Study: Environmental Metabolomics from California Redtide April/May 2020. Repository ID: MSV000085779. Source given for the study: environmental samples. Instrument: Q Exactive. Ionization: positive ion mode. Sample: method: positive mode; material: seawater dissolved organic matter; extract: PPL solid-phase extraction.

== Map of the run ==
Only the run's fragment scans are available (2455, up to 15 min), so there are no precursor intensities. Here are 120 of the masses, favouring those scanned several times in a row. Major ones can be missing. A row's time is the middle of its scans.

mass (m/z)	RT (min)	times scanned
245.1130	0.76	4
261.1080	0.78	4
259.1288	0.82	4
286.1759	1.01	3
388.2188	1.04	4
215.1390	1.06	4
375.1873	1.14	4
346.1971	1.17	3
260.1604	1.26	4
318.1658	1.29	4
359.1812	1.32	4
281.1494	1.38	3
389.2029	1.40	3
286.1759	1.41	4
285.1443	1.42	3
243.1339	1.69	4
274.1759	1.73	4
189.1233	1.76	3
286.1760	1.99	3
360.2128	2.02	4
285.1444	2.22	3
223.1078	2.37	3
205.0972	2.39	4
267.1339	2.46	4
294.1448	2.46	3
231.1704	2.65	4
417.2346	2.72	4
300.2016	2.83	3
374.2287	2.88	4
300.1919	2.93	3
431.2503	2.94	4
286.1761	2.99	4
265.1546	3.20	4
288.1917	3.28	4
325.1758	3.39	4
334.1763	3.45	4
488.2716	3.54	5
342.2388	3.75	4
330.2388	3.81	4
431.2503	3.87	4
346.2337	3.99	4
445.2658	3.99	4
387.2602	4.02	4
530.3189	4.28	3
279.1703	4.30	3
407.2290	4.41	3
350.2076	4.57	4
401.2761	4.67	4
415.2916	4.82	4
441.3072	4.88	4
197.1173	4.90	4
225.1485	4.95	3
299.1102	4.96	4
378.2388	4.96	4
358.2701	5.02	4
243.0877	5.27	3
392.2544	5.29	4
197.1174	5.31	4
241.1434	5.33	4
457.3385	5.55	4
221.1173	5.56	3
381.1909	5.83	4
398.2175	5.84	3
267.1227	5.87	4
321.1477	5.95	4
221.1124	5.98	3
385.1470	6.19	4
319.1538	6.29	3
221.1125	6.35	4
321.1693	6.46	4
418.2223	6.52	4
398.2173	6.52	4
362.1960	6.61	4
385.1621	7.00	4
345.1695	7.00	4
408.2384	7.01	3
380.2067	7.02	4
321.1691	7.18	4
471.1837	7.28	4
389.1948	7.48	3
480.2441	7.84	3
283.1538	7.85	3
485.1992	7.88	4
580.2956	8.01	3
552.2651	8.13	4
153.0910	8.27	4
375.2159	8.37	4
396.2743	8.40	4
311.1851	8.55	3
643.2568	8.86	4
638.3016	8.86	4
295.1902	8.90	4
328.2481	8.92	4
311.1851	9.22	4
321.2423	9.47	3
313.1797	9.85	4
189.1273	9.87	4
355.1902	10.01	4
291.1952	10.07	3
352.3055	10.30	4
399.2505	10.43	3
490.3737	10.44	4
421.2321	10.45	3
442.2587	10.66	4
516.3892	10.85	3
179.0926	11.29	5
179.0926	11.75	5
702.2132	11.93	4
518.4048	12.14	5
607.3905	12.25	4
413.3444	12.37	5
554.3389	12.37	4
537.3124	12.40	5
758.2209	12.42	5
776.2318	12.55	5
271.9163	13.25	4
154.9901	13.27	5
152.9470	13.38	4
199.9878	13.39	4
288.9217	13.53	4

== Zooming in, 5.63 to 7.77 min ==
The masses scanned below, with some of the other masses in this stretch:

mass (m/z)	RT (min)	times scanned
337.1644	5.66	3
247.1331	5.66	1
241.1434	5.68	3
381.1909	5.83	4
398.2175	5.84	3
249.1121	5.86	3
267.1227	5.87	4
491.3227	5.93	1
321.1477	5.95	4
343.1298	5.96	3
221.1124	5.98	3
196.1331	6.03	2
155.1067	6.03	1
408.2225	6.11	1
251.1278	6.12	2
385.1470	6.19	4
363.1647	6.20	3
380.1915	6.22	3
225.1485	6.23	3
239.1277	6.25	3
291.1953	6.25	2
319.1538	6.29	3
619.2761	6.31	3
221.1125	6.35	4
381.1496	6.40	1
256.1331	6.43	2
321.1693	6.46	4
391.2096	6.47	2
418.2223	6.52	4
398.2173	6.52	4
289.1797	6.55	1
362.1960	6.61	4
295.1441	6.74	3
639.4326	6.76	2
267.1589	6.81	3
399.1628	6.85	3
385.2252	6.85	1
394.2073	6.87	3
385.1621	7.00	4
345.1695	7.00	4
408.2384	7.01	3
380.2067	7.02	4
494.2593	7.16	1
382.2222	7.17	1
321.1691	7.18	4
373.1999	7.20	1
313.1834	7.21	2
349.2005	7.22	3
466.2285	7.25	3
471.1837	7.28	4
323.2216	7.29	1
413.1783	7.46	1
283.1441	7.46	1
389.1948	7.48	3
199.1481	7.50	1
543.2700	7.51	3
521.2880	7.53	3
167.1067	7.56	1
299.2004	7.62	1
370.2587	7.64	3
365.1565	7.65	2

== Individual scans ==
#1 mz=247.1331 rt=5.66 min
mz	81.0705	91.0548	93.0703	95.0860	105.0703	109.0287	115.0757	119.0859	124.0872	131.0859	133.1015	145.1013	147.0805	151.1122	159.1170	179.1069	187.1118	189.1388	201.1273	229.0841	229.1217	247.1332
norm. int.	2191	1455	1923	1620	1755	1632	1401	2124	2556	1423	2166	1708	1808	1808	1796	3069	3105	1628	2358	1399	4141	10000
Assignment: Composition C15H19O3+; not identified further. Estimated probability 1.00.
Assigned peaks:
  81.0705 C6H9+
  91.0548 C7H7+
  93.0703 C7H9+
  95.0860 C7H11+
  105.0703 C8H9+
  109.0287 C6H5O2+
  115.0757 C6H11O2+
  119.0859 C9H11+
  131.0859 C10H11+
  133.1015 C10H13+
  145.1013 C11H13+
  147.0805 C10H11O+
  151.1122 C10H15O+
  159.1170 C12H15+
  179.1069 C11H15O2+
  187.1118 C13H15O+
  201.1273 C14H17O+
  229.1217 C15H17O2+
  247.1332 precursor

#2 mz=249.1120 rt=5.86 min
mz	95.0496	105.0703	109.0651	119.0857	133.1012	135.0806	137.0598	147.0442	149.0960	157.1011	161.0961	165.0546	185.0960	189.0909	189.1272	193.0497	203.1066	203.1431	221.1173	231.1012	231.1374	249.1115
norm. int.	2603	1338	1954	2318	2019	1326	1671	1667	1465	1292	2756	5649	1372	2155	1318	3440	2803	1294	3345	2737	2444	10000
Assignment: Composition C14H17O4+; not identified further. Estimated probability 0.99.
Assigned peaks:
  95.0496 C6H7O+
  105.0703 C8H9+
  109.0651 C7H9O+
  119.0857 C9H11+
  133.1012 C10H13+
  135.0806 C9H11O+
  137.0598 C8H9O2+
  147.0442 C9H7O2+
  149.0960 C10H13O+
  157.1011 C12H13+
  161.0961 C11H13O+
  165.0546 C9H9O3+
  185.0960 C13H13O+
  189.0909 C12H13O2+
  193.0497 C10H9O4+
  203.1066 C13H15O2+
  221.1173 C13H17O3+
  231.1012 C14H15O3+
  249.1115 precursor

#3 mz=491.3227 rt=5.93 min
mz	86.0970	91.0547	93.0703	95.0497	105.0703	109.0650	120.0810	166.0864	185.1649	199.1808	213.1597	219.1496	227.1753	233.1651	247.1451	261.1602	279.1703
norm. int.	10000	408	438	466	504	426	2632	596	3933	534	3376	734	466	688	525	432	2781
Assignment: Likely formula C26H42N4O5 ([M+H]+, ion C26H43N4O5+). Estimated probability 0.96.
Candidates for C26H42N4O5 [M+H]+, with the chance of each:
  CC(C)CC(N)C(=O)NC(C(=O)NC(CC(C)C)C(=O)NC(Cc1ccccc1)C(=O)O)C(C)C (in silico), p=0.06
  CC(C)CC(N)C(=O)NC(CC(C)C)C(=O)NC(C(=O)NC(Cc1ccccc1)C(=O)O)C(C)C, p=0.05
  something else, p=0.89
Assigned peaks:
  86.0970 C5H12N+
  91.0547 C7H7+
  93.0703 C7H9+
  95.0497 C6H7O+
  105.0703 C8H9+
  109.0650 C7H9O+
  120.0810 C8H10N+
  166.0864 C9H12NO2+
  185.1649 C10H21N2O+
  199.1808 C11H23N2O+
  213.1597 C11H21N2O2+
  219.1496 C13H19N2O+
  227.1753 C12H23N2O2+
  233.1651 C14H21N2O+
  247.1451 C14H19N2O2+
  261.1602 C15H21N2O2+
  279.1703 C15H23N2O3+

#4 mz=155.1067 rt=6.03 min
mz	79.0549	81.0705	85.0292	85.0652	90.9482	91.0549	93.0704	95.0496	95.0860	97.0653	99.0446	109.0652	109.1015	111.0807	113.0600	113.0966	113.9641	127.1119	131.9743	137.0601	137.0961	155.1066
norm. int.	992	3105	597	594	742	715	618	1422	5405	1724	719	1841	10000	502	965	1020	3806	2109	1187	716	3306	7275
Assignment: Composition C9H15O2+; not identified further. A better scan would help confirm this. Estimated probability 0.95.
Assigned peaks:
  79.0549 C6H7+
  81.0705 C6H9+
  85.0292 C4H5O2+
  85.0652 C5H9O+
  91.0549 C7H7+
  93.0704 C7H9+
  95.0496 C6H7O+
  95.0860 C7H11+
  97.0653 C6H9O+
  99.0446 C5H7O2+
  109.0652 C7H9O+
  109.1015 C8H13+
  111.0807 C7H11O+
  113.0600 C6H9O2+
  113.0966 C7H13O+
  127.1119 C8H15O+
  137.0961 C9H13O+
  155.1066 precursor

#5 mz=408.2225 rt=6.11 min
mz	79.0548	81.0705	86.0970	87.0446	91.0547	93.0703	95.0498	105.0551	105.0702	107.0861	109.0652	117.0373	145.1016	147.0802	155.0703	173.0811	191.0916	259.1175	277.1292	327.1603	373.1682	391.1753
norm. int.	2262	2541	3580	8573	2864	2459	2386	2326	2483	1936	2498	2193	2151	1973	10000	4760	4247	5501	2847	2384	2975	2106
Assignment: Ion formula probably C18H34NO9+. Estimated probability 0.77.
Assigned peaks:
  79.0548 C6H7+
  81.0705 C6H9+
  87.0446 C4H7O2+
  91.0547 C7H7+
  93.0703 C7H9+
  95.0498 C6H7O+
  105.0551 C4H9O3+
  105.0702 C8H9+
  107.0861 C8H11+
  109.0652 C7H9O+
  145.1016 C11H13+
  147.0802 C10H11O+
  155.0703 C8H11O3+
  173.0811 C8H13O4+
  191.0916 C8H15O5+
  259.1175 C12H19O6+
  277.1292 C12H21O7+

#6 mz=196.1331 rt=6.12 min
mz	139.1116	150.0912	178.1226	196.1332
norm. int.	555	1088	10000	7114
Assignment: Composition C11H18NO2+; not identified further. Estimated probability 1.00.
Assigned peaks:
  139.1116 C9H15O+
  150.0912 C9H12NO+
  178.1226 C11H16NO+
  196.1332 precursor

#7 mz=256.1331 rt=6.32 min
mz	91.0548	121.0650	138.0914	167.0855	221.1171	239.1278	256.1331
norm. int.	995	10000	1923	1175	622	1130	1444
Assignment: Tentatively N-[2-(4-hydroxyphenyl)ethyl]-2-phenylacetamide, O=C(Cc1ccccc1)NCCc1ccc(O)cc1 (C16H17NO2, [M+H]+). Estimated probability 0.64.
Candidates for C16H17NO2 [M+H]+, with the chance of each:
  N-[2-(4-hydroxyphenyl)ethyl]-2-phenylacetamide, O=C(Cc1ccccc1)NCCc1ccc(O)cc1, p=0.64
  something else, p=0.36
Assigned peaks:
  91.0548 C7H7+
  121.0650 C8H9O+
  138.0914 C8H12NO+
  167.0855 C13H11+
  256.1331 precursor

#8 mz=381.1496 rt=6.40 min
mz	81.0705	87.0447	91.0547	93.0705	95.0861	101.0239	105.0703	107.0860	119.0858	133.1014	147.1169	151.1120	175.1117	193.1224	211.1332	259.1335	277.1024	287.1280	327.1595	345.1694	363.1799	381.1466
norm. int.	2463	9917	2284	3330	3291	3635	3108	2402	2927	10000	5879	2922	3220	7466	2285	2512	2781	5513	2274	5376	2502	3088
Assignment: By mass alone: 151.1120 C10H15O+, 147.1169 C11H15+, 133.1014 C10H13+, 119.0858 C9H11+, 107.0860 C8H11+, 105.0703 C8H9+, 101.0239 C4H5O3+, 95.0861 C7H11+, 91.0547 C7H7+. Possible markers: 91.0547 (benzyl or tropylium).

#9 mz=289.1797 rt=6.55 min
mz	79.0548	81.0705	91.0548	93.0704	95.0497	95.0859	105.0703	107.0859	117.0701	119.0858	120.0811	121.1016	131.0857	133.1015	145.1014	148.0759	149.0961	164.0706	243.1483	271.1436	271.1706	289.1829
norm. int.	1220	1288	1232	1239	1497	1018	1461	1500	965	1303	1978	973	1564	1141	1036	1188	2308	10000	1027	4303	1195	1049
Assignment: Mass differences fit H2O to 271.1706. By mass alone: 149.0961 C10H13O+, 145.1014 C11H13+, 133.1015 C10H13+, 131.0857 C10H11+, 121.1016 C9H13+, 119.0858 C9H11+, 117.0701 C9H9+, 107.0859 C8H11+, 105.0703 C8H9+, 95.0859 C7H11+, 95.0497 C6H7O+, 93.0704 C7H9+, 91.0548 C7H7+, 81.0705 C6H9+.

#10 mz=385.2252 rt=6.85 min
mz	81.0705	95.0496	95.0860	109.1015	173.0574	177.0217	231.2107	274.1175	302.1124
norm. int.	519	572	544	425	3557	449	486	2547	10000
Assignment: By mass alone: 95.0860 C7H11+, 95.0496 C6H7O+, 81.0705 C6H9+.

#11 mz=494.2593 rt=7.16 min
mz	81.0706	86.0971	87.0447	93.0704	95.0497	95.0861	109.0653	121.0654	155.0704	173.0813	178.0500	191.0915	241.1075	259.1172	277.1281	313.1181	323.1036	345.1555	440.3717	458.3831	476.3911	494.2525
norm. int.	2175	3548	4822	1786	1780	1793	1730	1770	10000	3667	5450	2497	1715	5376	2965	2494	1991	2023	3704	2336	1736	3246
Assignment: Composition C22H40NO11+; not identified further. Estimated probability 0.94.
Assigned peaks:
  81.0706 C6H9+
  87.0447 C4H7O2+
  93.0704 C7H9+
  95.0497 C6H7O+
  95.0861 C7H11+
  109.0653 C7H9O+
  121.0654 C8H9O+
  155.0704 C8H11O3+
  173.0813 C8H13O4+
  178.0500 C9H8NO3+
  191.0915 C8H15O5+
  241.1075 C12H17O5+
  259.1172 C12H19O6+
  277.1281 C12H21O7+
  345.1555 C16H25O8+

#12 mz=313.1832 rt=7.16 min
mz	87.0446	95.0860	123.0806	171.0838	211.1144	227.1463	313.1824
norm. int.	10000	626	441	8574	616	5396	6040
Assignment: The ion is best explained as C17H29O3S+.
Assigned peaks:
  87.0446 C4H7O2+
  95.0860 C7H11+
  123.0806 C8H11O+
  171.0838 C9H15OS+
  211.1144 C12H19OS+
  227.1463 C13H23OS+
  313.1824 precursor

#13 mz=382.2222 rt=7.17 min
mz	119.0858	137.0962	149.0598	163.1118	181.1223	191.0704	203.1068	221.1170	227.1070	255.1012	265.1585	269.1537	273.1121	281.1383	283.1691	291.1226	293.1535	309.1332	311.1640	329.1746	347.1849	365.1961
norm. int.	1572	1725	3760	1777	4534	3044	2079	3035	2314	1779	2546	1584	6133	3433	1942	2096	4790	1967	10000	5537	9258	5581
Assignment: Likely formula C20H28O6 ([M+NH4]+, ion C20H32NO6+). Estimated probability 0.99.
Assigned peaks:
  119.0858 C9H11+
  137.0962 C9H13O+
  149.0598 C9H9O2+
  163.1118 C11H15O+
  181.1223 C11H17O2+
  191.0704 C11H11O3+
  203.1068 C13H15O2+
  221.1170 C13H17O3+
  265.1585 C19H21O+
  269.1537 C18H21O2+
  281.1383 C15H21O5+
  283.1691 C19H23O2+
  293.1535 C20H21O2+
  309.1332 C16H21O6+
  311.1640 C20H23O3+
  329.1746 C20H25O4+
  347.1849 C20H27O5+
  365.1961 C20H29O6+

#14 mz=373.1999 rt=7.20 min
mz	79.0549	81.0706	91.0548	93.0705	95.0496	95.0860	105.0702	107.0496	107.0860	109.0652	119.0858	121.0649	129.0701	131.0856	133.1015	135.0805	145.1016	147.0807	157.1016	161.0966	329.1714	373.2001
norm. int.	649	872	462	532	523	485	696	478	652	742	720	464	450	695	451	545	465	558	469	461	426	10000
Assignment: Composition C22H29O5+; not identified further. Estimated probability 1.00.
Assigned peaks:
  79.0549 C6H7+
  81.0706 C6H9+
  91.0548 C7H7+
  93.0705 C7H9+
  95.0496 C6H7O+
  95.0860 C7H11+
  105.0702 C8H9+
  107.0496 C7H7O+
  107.0860 C8H11+
  109.0652 C7H9O+
  119.0858 C9H11+
  121.0649 C8H9O+
  129.0701 C10H9+
  131.0856 C10H11+
  133.1015 C10H13+
  135.0805 C9H11O+
  145.1016 C11H13+
  147.0807 C10H11O+
  157.1016 C12H13+
  161.0966 C11H13O+
  373.2001 precursor

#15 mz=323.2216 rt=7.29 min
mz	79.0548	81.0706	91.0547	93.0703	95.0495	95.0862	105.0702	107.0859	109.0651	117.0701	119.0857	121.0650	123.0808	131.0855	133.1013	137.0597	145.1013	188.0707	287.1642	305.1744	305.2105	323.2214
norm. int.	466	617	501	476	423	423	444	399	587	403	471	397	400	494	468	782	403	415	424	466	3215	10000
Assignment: Composition C19H31O4+; not identified further. Estimated probability 0.97.
Assigned peaks:
  79.0548 C6H7+
  81.0706 C6H9+
  91.0547 C7H7+
  93.0703 C7H9+
  95.0495 C6H7O+
  95.0862 C7H11+
  105.0702 C8H9+
  107.0859 C8H11+
  109.0651 C7H9O+
  117.0701 C9H9+
  119.0857 C9H11+
  121.0650 C8H9O+
  123.0808 C8H11O+
  131.0855 C10H11+
  133.1013 C10H13+
  137.0597 C8H9O2+
  145.1013 C11H13+
  323.2214 precursor

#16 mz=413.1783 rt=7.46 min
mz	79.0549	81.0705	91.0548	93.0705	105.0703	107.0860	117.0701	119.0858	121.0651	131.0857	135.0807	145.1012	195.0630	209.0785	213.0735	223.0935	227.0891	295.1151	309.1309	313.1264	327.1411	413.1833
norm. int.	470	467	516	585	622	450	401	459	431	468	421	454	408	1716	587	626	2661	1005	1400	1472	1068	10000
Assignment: By mass alone: 145.1012 C11H13+, 135.0807 C9H11O+, 131.0857 C10H11+, 121.0651 C8H9O+, 119.0858 C9H11+, 117.0701 C9H9+, 107.0860 C8H11+, 105.0703 C8H9+, 91.0548 C7H7+. Possible markers: 91.0548 (benzyl or tropylium). Tentative formulas, best first: C18H30NaO9+ 0.26.

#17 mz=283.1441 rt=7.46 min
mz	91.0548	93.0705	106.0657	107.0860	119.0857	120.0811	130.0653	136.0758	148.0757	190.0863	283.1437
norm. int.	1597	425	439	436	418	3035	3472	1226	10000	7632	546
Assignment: Likely formula C17H18N2O2 ([M+H]+, ion C17H19N2O2+). Estimated probability 0.97.
Candidates for C17H18N2O2 [M+H]+, with the chance of each:
  N-phenyl-3-[(2-phenylacetyl)amino]propanamide, O=C(Cc1ccccc1)NCCC(=O)Nc1ccccc1, p=0.06
  Nc1ccccc1C(=O)CCNC(=O)Cc1ccccc1 (in silico), p=0.04
  something else, p=0.90
Assigned peaks:
  91.0548 C7H7+
  93.0705 C7H9+
  106.0657 C7H8N+
  107.0860 C8H11+
  119.0857 C9H11+
  120.0811 C8H10N+
  130.0653 C9H8N+
  136.0758 C8H10NO+
  148.0757 C9H10NO+
  190.0863 C11H12NO2+
  283.1437 precursor

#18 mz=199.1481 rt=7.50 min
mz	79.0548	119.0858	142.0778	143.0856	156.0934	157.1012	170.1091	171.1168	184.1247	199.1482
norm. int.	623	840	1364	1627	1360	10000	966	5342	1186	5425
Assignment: Composition C15H19+; not identified further. Estimated probability 1.00.
Assigned peaks:
  79.0548 C6H7+
  119.0858 C9H11+
  142.0778 C11H10+•
  143.0856 C11H11+
  156.0934 C12H12+•
  157.1012 C12H13+
  171.1168 C13H15+
  184.1247 C14H16+•
  199.1482 precursor

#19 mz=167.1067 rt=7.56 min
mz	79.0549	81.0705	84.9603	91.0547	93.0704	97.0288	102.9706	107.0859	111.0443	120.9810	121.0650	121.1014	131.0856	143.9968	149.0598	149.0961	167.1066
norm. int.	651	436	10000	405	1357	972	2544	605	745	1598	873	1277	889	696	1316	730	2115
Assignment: Likely formula C10H14O2 ([M+H]+, ion C10H15O2+). Much of the strong signal is not assigned to this ion.

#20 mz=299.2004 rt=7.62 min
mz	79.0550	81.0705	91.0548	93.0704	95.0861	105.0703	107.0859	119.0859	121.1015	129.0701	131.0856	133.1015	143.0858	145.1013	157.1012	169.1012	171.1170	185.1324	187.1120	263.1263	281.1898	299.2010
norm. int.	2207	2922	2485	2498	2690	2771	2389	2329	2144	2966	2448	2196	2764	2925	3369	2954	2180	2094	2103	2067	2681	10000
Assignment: Composition C20H27O2+; not identified further. Estimated probability 1.00.
Assigned peaks:
  79.0550 C6H7+
  81.0705 C6H9+
  91.0548 C7H7+
  93.0704 C7H9+
  95.0861 C7H11+
  105.0703 C8H9+
  107.0859 C8H11+
  119.0859 C9H11+
  121.1015 C9H13+
  129.0701 C10H9+
  131.0856 C10H11+
  133.1015 C10H13+
  143.0858 C11H11+
  145.1013 C11H13+
  157.1012 C12H13+
  169.1012 C13H13+
  171.1170 C13H15+
  185.1324 C14H17+
  187.1120 C13H15O+
  281.1898 C20H25O+
  299.2010 precursor

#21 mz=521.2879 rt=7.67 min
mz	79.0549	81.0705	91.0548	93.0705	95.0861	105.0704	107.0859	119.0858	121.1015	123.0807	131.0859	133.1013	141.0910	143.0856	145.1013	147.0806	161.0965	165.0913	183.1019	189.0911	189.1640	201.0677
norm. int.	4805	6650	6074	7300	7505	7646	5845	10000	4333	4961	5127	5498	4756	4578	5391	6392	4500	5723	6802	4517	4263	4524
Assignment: Tentative formulas, best first: C25H46O9P+ 0.56; C32H41O6+ 0.08. The first would be C25H45O9P as [M+H]+. If C25H46O9P+: fragment formulas: 201.0677 C9H14O3P+, 189.1640 C14H21+, 189.0911 C12H13O2+, 183.1019 C10H15O3+, 165.0913 C10H13O2+, 161.0965 C11H13O+, 147.0806 C10H11O+, 145.1013 C11H13+, 143.0856 C11H11+, 141.0910 C8H13O2+, 133.1013 C10H13+, 131.0859 C10H11+, 123.0807 C8H11O+, 121.1015 C9H13+, 119.0858 C9H11+, 107.0859 C8H11+, 105.0704 C8H9+, 95.0861 C7H11+, 93.0705 C7H9+, 91.0548 C7H7+, 81.0705 C6H9+, 79.0549 C6H7+.

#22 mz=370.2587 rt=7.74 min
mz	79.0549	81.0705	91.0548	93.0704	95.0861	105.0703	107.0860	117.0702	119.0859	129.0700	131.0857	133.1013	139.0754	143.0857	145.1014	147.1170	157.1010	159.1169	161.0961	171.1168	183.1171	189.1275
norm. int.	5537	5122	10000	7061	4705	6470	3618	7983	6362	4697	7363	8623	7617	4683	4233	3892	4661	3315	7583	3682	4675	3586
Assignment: Level 3: related to the [M+NH4]+ ion of 7-hydroxy-1,4a-dimethyl-9-oxo-7-propan-2-yl-2,3,4,4b,5,6,10,10a-octahydrophenanthrene-1-carboxylic acid, CC(C)C1(O)C=C2C(=O)CC3C(C)(C(=O)O)CCCC3(C)C2CC1, with +H2O (+18.0106 Da). That gives C20H36NO5+. Treat the relationship as a lead only.
Assigned peaks:
  79.0549 C6H7+
  81.0705 C6H9+
  91.0548 C7H7+
  93.0704 C7H9+
  95.0861 C7H11+
  105.0703 C8H9+
  107.0860 C8H11+
  117.0702 C9H9+
  119.0859 C9H11+
  129.0700 C10H9+
  131.0857 C10H11+
  133.1013 C10H13+
  139.0754 C8H11O2+
  143.0857 C11H11+
  145.1014 C11H13+
  147.1170 C11H15+
  157.1010 C12H13+
  159.1169 C12H15+
  161.0961 C11H13O+
  171.1168 C13H15+
  183.1171 C14H15+
  189.1275 C13H17O+

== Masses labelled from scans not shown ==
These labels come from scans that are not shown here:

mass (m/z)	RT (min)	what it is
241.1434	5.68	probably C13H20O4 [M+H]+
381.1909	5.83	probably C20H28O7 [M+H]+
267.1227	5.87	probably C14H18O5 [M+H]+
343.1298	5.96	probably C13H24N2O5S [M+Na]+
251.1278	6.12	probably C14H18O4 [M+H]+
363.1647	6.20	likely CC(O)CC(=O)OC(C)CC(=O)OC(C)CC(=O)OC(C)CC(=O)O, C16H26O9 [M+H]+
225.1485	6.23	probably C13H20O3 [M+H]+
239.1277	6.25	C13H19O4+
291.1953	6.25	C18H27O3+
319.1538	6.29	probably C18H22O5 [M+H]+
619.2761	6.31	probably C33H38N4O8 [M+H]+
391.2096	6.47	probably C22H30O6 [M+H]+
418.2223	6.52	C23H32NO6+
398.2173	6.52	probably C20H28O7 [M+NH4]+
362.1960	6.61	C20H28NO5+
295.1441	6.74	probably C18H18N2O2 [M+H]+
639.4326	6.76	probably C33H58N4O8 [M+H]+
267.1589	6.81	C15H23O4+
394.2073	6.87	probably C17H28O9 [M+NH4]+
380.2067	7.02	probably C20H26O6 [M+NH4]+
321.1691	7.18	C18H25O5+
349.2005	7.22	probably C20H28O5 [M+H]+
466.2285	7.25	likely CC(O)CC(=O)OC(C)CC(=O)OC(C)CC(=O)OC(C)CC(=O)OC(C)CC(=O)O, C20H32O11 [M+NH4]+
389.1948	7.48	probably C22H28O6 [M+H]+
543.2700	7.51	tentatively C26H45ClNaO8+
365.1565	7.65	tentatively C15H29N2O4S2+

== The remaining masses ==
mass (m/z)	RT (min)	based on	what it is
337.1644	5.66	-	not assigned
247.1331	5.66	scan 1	C15H19O3+
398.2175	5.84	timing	probably [M+NH4]+ of the molecule that gives 381.1909 (C20H28O7)
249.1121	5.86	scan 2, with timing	probably [M+H-H2O]+ of the molecule that gives 267.1227 (C14H18O5)
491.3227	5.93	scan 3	probably C26H42N4O5 [M+H]+
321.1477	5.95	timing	probably [M+H]+ of the molecule that gives 343.1298 (C13H24N2O5S)
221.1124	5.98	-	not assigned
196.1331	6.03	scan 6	C11H18NO2+
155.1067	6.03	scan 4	probably C9H15O2+
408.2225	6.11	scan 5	tentatively C18H34NO9+
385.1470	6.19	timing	probably [M+Na]+ of the molecule that gives 363.1647 (C16H26O9)
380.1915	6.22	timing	probably [M+NH4]+ of the molecule that gives 363.1647 (C16H26O9)
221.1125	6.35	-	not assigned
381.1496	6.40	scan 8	not assigned
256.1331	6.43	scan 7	tentatively N-[2-(4-hydroxyphenyl)ethyl]-2-phenylacetamide, C16H17NO2 [M+H]+
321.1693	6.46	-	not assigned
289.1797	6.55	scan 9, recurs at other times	not assigned (perhaps background, or a peak's tail)
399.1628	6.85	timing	probably [M+Na]+ of the molecule that gives 394.2073 (C17H28O9)
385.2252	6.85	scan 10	not assigned
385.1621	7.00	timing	probably [M+Na]+ of the molecule that gives 380.2067 (C20H26O6)
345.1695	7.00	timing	probably [M+H-H2O]+ of the molecule that gives 380.2067 (C20H26O6)
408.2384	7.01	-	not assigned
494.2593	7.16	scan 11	C22H40NO11+
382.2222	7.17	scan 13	probably C20H28O6 [M+NH4]+
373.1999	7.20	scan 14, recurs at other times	C22H29O5+ (perhaps background, or a peak's tail)
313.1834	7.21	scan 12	C17H29O3S+
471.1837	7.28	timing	probably [M+Na]+ of the molecule that gives 466.2285 (C20H32O11)
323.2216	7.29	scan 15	C19H31O4+
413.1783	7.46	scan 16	not assigned
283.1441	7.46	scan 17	probably C17H18N2O2 [M+H]+
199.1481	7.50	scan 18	C15H19+
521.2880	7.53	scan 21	not assigned
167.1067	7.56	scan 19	probably C10H14O2 [M+H]+ (the spectrum may be mixed)
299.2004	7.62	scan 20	C20H27O2+
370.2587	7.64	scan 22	C20H36NO5+

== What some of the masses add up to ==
- At 5.83 min, 2 masses probably come from one molecule, C20H28O7: 381.1909 [M+H]+ and 398.2175 [M+NH4]+.
- At 5.87 min, 2 masses probably come from one molecule, C14H18O5: 267.1227 [M+H]+ and 249.1121 [M+H-H2O]+.
- At 5.96 min, 2 masses probably come from one molecule, C13H24N2O5S: 343.1298 [M+Na]+ and 321.1477 [M+H]+.
- At 6.20 min, 3 masses probably come from one molecule, likely CC(O)CC(=O)OC(C)CC(=O)OC(C)CC(=O)OC(C)CC(=O)O (C16H26O9): 363.1647 [M+H]+, 385.1470 [M+Na]+ and 380.1915 [M+NH4]+.
- At 6.87 min, 2 masses probably come from one molecule, C17H28O9: 394.2073 [M+NH4]+ and 399.1628 [M+Na]+.
- At 7.02 min, 3 masses probably come from one molecule, C20H26O6: 380.2067 [M+NH4]+, 385.1621 [M+Na]+ and 345.1695 [M+H-H2O]+.
- At 7.25 min, 2 masses probably come from one molecule, likely CC(O)CC(=O)OC(C)CC(=O)OC(C)CC(=O)OC(C)CC(=O)OC(C)CC(=O)O (C20H32O11): 466.2285 [M+NH4]+ and 471.1837 [M+Na]+.